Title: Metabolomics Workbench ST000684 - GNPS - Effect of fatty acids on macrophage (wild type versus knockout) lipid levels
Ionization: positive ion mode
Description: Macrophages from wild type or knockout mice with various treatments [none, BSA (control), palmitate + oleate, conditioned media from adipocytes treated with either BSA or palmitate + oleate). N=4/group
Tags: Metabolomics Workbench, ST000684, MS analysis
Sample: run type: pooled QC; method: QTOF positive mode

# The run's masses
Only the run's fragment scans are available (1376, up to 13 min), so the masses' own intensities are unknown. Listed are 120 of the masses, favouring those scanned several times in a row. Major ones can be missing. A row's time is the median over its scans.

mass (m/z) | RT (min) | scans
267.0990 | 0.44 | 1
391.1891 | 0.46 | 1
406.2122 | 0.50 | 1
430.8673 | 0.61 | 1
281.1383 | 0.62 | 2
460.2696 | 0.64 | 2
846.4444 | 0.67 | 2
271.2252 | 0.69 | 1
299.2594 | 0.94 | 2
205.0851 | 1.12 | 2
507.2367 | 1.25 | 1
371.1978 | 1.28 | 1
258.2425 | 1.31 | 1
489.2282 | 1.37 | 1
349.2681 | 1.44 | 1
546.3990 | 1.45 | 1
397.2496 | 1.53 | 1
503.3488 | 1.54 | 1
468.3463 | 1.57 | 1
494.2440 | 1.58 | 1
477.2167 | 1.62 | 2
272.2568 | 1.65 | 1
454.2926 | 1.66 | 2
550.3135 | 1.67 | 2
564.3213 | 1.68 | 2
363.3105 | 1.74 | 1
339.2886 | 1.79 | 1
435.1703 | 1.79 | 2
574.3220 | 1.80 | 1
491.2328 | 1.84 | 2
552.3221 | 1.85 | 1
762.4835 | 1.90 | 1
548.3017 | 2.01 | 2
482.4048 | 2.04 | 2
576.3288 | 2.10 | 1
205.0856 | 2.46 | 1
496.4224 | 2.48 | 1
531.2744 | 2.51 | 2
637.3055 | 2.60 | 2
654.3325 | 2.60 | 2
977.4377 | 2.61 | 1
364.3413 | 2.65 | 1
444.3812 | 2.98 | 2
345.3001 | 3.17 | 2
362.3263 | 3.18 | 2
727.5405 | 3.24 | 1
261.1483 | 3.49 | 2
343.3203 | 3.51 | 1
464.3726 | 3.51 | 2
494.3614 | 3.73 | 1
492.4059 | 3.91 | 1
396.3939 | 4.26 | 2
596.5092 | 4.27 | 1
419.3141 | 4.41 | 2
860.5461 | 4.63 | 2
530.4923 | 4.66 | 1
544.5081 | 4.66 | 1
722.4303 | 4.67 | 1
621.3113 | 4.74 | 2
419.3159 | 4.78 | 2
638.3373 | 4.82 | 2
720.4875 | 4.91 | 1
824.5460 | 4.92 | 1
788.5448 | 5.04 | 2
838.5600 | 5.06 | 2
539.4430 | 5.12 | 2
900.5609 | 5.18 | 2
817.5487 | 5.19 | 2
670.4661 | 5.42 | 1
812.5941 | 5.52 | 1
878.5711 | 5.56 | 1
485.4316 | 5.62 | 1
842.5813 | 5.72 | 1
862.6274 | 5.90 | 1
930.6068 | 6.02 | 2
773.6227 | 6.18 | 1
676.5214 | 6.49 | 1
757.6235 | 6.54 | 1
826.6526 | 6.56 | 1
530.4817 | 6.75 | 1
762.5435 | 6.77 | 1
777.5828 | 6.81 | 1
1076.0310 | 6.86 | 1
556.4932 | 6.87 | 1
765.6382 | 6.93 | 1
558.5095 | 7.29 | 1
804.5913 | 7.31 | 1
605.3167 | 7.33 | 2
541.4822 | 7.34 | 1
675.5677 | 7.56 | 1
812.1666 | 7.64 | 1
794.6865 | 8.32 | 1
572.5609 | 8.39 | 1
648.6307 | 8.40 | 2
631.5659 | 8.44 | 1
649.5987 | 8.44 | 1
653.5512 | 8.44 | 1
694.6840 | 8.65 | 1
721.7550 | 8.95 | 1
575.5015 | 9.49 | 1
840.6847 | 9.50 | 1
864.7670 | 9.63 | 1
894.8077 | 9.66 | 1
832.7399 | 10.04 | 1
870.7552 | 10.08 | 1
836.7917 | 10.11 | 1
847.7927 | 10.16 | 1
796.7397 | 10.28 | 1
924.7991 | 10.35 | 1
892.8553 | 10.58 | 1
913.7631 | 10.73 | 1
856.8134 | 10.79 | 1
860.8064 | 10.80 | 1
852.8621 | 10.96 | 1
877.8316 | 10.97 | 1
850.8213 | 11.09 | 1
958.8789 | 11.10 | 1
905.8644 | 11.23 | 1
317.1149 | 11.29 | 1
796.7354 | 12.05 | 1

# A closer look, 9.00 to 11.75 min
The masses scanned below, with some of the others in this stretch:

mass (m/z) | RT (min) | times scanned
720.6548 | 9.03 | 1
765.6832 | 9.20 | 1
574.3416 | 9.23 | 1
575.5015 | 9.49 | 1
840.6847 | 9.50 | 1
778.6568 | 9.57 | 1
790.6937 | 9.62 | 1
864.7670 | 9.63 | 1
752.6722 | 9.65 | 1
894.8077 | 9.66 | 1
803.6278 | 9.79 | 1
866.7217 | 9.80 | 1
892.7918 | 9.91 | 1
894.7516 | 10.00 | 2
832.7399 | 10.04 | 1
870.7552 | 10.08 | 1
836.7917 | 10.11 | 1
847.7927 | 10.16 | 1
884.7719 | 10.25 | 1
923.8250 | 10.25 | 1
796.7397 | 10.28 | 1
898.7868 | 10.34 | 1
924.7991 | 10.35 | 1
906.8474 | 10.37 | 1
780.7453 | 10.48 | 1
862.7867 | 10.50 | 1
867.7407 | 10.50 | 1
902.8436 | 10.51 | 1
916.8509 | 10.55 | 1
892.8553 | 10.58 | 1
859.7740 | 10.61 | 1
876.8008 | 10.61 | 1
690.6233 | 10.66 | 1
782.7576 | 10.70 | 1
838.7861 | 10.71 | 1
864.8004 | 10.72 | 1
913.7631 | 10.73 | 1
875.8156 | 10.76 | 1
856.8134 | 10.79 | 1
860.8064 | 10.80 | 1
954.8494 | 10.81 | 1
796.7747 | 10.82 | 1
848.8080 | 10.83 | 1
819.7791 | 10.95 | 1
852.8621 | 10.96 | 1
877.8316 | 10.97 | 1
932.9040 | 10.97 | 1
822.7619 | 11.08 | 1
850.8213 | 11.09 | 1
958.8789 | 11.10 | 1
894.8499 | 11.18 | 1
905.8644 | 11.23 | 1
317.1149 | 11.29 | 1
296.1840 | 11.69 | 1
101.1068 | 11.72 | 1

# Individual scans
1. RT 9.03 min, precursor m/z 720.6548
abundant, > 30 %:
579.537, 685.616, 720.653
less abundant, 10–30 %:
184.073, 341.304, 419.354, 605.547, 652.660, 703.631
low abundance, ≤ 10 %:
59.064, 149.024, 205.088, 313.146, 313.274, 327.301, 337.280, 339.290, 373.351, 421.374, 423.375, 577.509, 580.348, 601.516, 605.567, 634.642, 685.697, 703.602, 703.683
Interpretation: Formula only (level 4): ion C45H86NO5+; adduct uncertain.
Fragment ions:
m/z 149.024 C8H5O3+
m/z 313.274 C19H37O3+
m/z 339.290 C21H39O3+
m/z 341.304 C21H41O3+
m/z 605.547 C39H73O4+ (C6H13NO lost)
m/z 605.567 C43H73O+
m/z 720.653 C45H86NO5+ precursor

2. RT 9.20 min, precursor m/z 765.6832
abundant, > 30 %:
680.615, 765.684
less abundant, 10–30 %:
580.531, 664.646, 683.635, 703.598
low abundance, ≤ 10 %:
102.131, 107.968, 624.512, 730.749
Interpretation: Best ion formula, uncertain: C50H89N2O3+. Another ion of the same compound would help confirm this. Confidence 0.56.
Fragment ions:
m/z 580.531 C39H68N2O+•
m/z 680.615 C49H78N+
m/z 683.635 C46H83O3+ (C4H6N2 lost)
m/z 765.684 C50H89N2O3+ precursor

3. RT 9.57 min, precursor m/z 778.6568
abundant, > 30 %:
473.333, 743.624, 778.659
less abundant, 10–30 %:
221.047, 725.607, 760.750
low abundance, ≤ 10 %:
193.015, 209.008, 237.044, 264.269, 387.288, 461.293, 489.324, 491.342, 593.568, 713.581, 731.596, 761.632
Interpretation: Best ion formula, uncertain: C47H88NO7+. This spectrum alone may not be enough to confirm it.

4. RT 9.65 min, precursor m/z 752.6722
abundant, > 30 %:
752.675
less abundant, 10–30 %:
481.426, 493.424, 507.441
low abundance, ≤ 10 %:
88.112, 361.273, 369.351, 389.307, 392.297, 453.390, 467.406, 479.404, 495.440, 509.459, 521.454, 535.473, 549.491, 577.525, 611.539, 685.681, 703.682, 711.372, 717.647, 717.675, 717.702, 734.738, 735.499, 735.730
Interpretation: Likely formula C46H86O6 ([M+NH4]+, ion C46H90NO6+). Confidence 0.93. Likely class: Glycerolipids.
Fragment ions:
m/z 361.273 C23H37O3+
m/z 369.351 C27H45+
m/z 481.426 C30H57O4+
m/z 493.424 C31H57O4+
m/z 495.440 C31H59O4+
m/z 507.441 C32H59O4+
m/z 521.454 C33H61O4+
m/z 535.473 C34H63O4+
m/z 752.675 C46H90NO6+ precursor

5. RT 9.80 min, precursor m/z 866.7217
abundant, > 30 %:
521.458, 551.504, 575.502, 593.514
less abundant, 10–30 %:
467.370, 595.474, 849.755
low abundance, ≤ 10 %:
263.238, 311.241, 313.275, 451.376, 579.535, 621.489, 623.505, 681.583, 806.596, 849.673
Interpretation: The ion is C55H96NO6+. Confidence 0.92. Likely class: Glycerolipids.
Fragment ions:
m/z 451.376 C28H51O4+
m/z 551.504 C35H67O4+
m/z 575.502 C37H67O4+
m/z 593.514 C37H69O5+
m/z 595.474 C39H63O4+
m/z 621.489 C41H65O4+
m/z 623.505 C41H67O4+

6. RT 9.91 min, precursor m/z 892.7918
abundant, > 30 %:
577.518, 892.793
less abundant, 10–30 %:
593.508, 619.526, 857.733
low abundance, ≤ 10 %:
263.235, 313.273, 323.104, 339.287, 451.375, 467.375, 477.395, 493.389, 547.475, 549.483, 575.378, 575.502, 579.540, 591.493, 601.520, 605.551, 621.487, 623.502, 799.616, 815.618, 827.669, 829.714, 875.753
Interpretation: Likely formula C55H102O7 ([M+NH4]+, ion C55H106NO7+). Confidence 0.91.
Fragment ions:
m/z 313.273 C19H37O3+
m/z 477.395 C30H53O4+
m/z 493.389 C30H53O5+
m/z 575.502 C37H67O4+
m/z 577.518 C37H69O4+
m/z 619.526 C39H71O5+
m/z 892.793 C55H106NO7+ precursor

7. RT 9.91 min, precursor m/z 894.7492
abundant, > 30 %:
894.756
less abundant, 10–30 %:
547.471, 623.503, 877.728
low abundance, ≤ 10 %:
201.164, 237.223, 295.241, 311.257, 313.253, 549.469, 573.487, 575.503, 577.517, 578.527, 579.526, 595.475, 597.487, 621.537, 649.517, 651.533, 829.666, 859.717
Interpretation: Likely formula C57H96O6 ([M+NH4]+, ion C57H100NO6+). Confidence 0.99. Likely class: Glycerolipids.
Fragment ions:
m/z 311.257 C19H35O3+
m/z 313.253 C22H33O+
m/z 547.471 C35H63O4+
m/z 573.487 C37H65O4+
m/z 575.503 C37H67O4+
m/z 597.487 C39H65O4+
m/z 623.503 C41H67O4+
m/z 859.717 C57H95O5+ (H2O + NH3 lost)
m/z 877.728 C57H97O6+ (NH3 lost)
m/z 894.756 C57H100NO6+ precursor

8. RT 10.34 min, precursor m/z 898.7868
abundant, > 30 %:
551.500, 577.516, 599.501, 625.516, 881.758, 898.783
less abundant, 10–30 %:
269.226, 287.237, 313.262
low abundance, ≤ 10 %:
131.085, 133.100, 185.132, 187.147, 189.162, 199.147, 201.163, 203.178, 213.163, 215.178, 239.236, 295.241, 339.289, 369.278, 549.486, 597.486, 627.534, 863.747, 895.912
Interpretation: The ion is C57H104NO6+. Confidence 1.00. Likely class: Glycerolipids.
Fragment ions:
m/z 201.163 C15H21+
m/z 203.178 C15H23+
m/z 239.236 C16H31O+
m/z 269.226 C20H29+
m/z 287.237 C20H31O+
m/z 295.241 C22H31+
m/z 339.289 C21H39O3+
m/z 551.500 C35H67O4+
m/z 577.516 C37H69O4+
m/z 597.486 C39H65O4+
m/z 599.501 C39H67O4+
m/z 625.516 C41H69O4+
m/z 627.534 C41H71O4+
m/z 863.747 C57H99O5+ (H2O + NH3 lost)
m/z 881.758 C57H101O6+ (NH3 lost)
m/z 898.783 C57H104NO6+ precursor

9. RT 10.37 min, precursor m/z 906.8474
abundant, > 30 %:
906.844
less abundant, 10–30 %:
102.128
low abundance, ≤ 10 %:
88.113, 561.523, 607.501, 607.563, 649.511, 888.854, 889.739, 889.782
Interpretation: The ion is C57H112NO6+. Confidence 0.95.
Fragment ions:
m/z 561.523 C37H69O3+
m/z 607.563 C39H75O4+
m/z 906.844 C57H112NO6+ precursor

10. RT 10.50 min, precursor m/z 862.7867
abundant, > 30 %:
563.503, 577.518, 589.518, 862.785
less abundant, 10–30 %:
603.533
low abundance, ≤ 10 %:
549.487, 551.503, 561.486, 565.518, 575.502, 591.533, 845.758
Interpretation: Level 3: TG 51:2 | C54H100O6 | [M+NH4]+. Only the total of carbons and double bonds is known.
Fragment ions:
m/z 551.503 C35H67O4+
m/z 563.503 C36H67O4+
m/z 565.518 C36H69O4+
m/z 575.502 C37H67O4+
m/z 577.518 C37H69O4+
m/z 589.518 C38H69O4+
m/z 591.533 C38H71O4+
m/z 603.533 C39H71O4+
m/z 845.758 C54H101O6+ (NH3 lost)
m/z 862.785 C54H104NO6+ precursor

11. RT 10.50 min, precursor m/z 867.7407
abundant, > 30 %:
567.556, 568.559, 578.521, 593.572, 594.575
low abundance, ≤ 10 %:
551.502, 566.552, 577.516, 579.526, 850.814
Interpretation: Elutes with scan 10, and the two masses fit one molecule, C54H100O6, as [M+NH4]+ there and [M+Na]+ here. The ion is then C54H100NaO6+.
Fragment ions:
m/z 568.559 C40H72O+•
m/z 594.575 C42H74O+•

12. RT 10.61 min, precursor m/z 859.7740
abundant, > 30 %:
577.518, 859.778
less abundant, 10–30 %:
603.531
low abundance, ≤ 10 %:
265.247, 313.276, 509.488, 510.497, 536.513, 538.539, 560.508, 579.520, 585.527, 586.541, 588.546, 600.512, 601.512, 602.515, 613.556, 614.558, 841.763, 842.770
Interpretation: Best ion formula, uncertain: C55H103O6+.
Fragment ions:
m/z 577.518 C37H69O4+
m/z 603.531 C39H71O4+
m/z 842.770 C55H102O5+•
m/z 859.778 C55H103O6+ precursor

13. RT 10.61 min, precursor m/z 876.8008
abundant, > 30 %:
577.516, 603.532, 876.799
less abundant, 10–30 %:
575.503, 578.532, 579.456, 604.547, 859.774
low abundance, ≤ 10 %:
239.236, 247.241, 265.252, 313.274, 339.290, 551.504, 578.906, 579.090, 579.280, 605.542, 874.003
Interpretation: triacylglycerol; TG 52:2; C55H102O6; [M+NH4]+.
Fragment ions:
m/z 265.252 C18H33O+
m/z 339.290 C21H39O3+
m/z 575.503 C37H67O4+
m/z 577.516 C37H69O4+
m/z 603.532 C39H71O4+
m/z 859.774 C55H103O6+ (NH3 lost)
m/z 876.799 C55H106NO6+ precursor

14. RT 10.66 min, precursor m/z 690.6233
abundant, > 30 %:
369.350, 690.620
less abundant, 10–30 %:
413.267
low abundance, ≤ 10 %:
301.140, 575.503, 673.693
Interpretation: The ion is C47H80NO2+. Confidence 1.00. Likely class: Steroids and steroid derivatives.
Fragment ions:
m/z 369.350 C27H45+
m/z 690.620 C47H80NO2+ precursor

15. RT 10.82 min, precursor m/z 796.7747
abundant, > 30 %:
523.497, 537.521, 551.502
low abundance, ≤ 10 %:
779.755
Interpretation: The ion is C50H102NO5+. Confidence 1.00. Likely class: Glycerolipids.
Fragment ions:
m/z 537.521 C35H69O3+

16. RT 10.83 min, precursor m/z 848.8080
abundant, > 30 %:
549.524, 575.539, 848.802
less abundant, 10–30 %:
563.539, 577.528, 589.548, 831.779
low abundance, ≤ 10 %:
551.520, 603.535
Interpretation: Likely formula C54H102O5 ([M+NH4]+, ion C54H106NO5+). Confidence 0.97. Likely class: Glycerolipids.
Fragment ions:
m/z 549.524 C36H69O3+
m/z 563.539 C37H71O3+
m/z 575.539 C38H71O3+
m/z 831.779 C54H103O5+ (NH3 lost)
m/z 848.802 C54H106NO5+ precursor

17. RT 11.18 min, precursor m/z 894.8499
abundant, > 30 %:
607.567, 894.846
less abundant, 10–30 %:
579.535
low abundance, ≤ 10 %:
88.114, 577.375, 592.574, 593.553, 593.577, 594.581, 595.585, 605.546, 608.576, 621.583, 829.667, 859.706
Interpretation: The ion is C56H112NO6+. Confidence 1.00. Likely class: Glycerolipids.
Fragment ions:
m/z 579.535 C37H71O4+
m/z 594.581 C38H76NO3+
m/z 607.567 C39H75O4+
m/z 621.583 C40H77O4+
m/z 894.846 C56H112NO6+ precursor

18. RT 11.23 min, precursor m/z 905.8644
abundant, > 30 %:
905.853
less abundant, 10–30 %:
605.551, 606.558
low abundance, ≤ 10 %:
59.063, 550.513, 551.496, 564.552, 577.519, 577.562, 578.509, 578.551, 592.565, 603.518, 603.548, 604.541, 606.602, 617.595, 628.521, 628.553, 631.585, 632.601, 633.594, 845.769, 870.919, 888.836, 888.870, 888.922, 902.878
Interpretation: The ion is C57H113N2O5+. Another ion of the same compound would help confirm this. Confidence 0.96.
Fragment ions:
m/z 577.519 C37H69O4+
m/z 578.551 C37H72NO3+
m/z 592.565 C38H74NO3+
m/z 604.541 C39H72O4+•
m/z 605.551 C39H73O4+
m/z 617.595 C40H77N2O2+
m/z 633.594 C40H77N2O3+
m/z 888.836 C57H110NO5+ (NH3 lost)
m/z 905.853 C57H113N2O5+ precursor

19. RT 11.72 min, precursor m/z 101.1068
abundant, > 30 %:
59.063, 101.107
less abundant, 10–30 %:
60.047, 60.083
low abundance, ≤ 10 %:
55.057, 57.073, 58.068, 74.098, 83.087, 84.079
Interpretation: The ion is C5H13N2+.

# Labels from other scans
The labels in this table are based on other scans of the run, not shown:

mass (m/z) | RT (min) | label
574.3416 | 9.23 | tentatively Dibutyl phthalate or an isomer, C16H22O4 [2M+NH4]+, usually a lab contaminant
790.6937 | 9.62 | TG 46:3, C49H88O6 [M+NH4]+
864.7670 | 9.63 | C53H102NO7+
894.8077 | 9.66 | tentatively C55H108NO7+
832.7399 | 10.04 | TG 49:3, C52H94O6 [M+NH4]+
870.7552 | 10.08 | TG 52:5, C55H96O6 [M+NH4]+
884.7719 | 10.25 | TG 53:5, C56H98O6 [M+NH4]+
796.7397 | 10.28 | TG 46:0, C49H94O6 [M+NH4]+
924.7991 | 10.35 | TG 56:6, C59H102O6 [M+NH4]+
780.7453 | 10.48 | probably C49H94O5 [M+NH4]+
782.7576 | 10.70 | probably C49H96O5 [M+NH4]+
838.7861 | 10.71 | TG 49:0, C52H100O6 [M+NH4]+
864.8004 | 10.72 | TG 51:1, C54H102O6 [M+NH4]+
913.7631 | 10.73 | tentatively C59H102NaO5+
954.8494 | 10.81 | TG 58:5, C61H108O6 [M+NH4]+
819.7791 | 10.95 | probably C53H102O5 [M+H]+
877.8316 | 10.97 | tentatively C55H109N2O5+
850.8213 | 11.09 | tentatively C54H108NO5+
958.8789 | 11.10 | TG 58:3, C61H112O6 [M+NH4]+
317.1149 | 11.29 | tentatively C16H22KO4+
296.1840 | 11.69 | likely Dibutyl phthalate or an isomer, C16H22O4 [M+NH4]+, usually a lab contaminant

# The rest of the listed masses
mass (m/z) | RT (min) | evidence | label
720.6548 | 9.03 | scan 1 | C45H86NO5+
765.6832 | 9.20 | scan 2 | tentatively C50H89N2O3+
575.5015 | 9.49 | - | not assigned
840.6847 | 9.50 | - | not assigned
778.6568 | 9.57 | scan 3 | tentatively C47H88NO7+
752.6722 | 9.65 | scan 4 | probably C46H86O6 [M+NH4]+
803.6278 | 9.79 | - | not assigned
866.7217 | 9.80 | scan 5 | C55H96NO6+
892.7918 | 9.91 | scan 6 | probably C55H102O7 [M+NH4]+
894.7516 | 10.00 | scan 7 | probably C57H96O6 [M+NH4]+
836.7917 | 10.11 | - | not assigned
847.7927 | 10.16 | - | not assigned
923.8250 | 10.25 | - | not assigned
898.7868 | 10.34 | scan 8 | C57H104NO6+
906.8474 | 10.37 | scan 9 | C57H112NO6+
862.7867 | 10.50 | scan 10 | TG 51:2, C54H100O6 [M+NH4]+
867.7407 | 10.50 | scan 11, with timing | probably [M+Na]+ of the molecule that gives 862.7867 (TG 51:2)
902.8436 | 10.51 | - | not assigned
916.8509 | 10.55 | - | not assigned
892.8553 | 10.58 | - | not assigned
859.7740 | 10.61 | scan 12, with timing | probably [M+H]+ of the molecule that gives 876.8008 (TG 52:2)
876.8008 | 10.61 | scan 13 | TG 52:2, C55H102O6 [M+NH4]+
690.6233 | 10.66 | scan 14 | C47H80NO2+
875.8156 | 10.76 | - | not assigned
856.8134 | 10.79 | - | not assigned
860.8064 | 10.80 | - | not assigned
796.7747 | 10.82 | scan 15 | C50H102NO5+
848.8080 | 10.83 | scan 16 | probably C54H102O5 [M+NH4]+
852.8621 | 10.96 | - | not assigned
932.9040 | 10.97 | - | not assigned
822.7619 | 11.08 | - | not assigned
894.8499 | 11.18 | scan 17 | C56H112NO6+
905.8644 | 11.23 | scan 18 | probably C57H113N2O5+
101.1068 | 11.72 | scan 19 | probably C5H13N2+

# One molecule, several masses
- At 10.50 min, 2 masses probably come from one molecule, TG 51:2 (C54H100O6): 862.7867 [M+NH4]+ and 867.7407 [M+Na]+.
- At 10.61 min, 2 masses probably come from one molecule, TG 52:2 (C55H102O6): 876.8008 [M+NH4]+ and 859.7740 [M+H]+.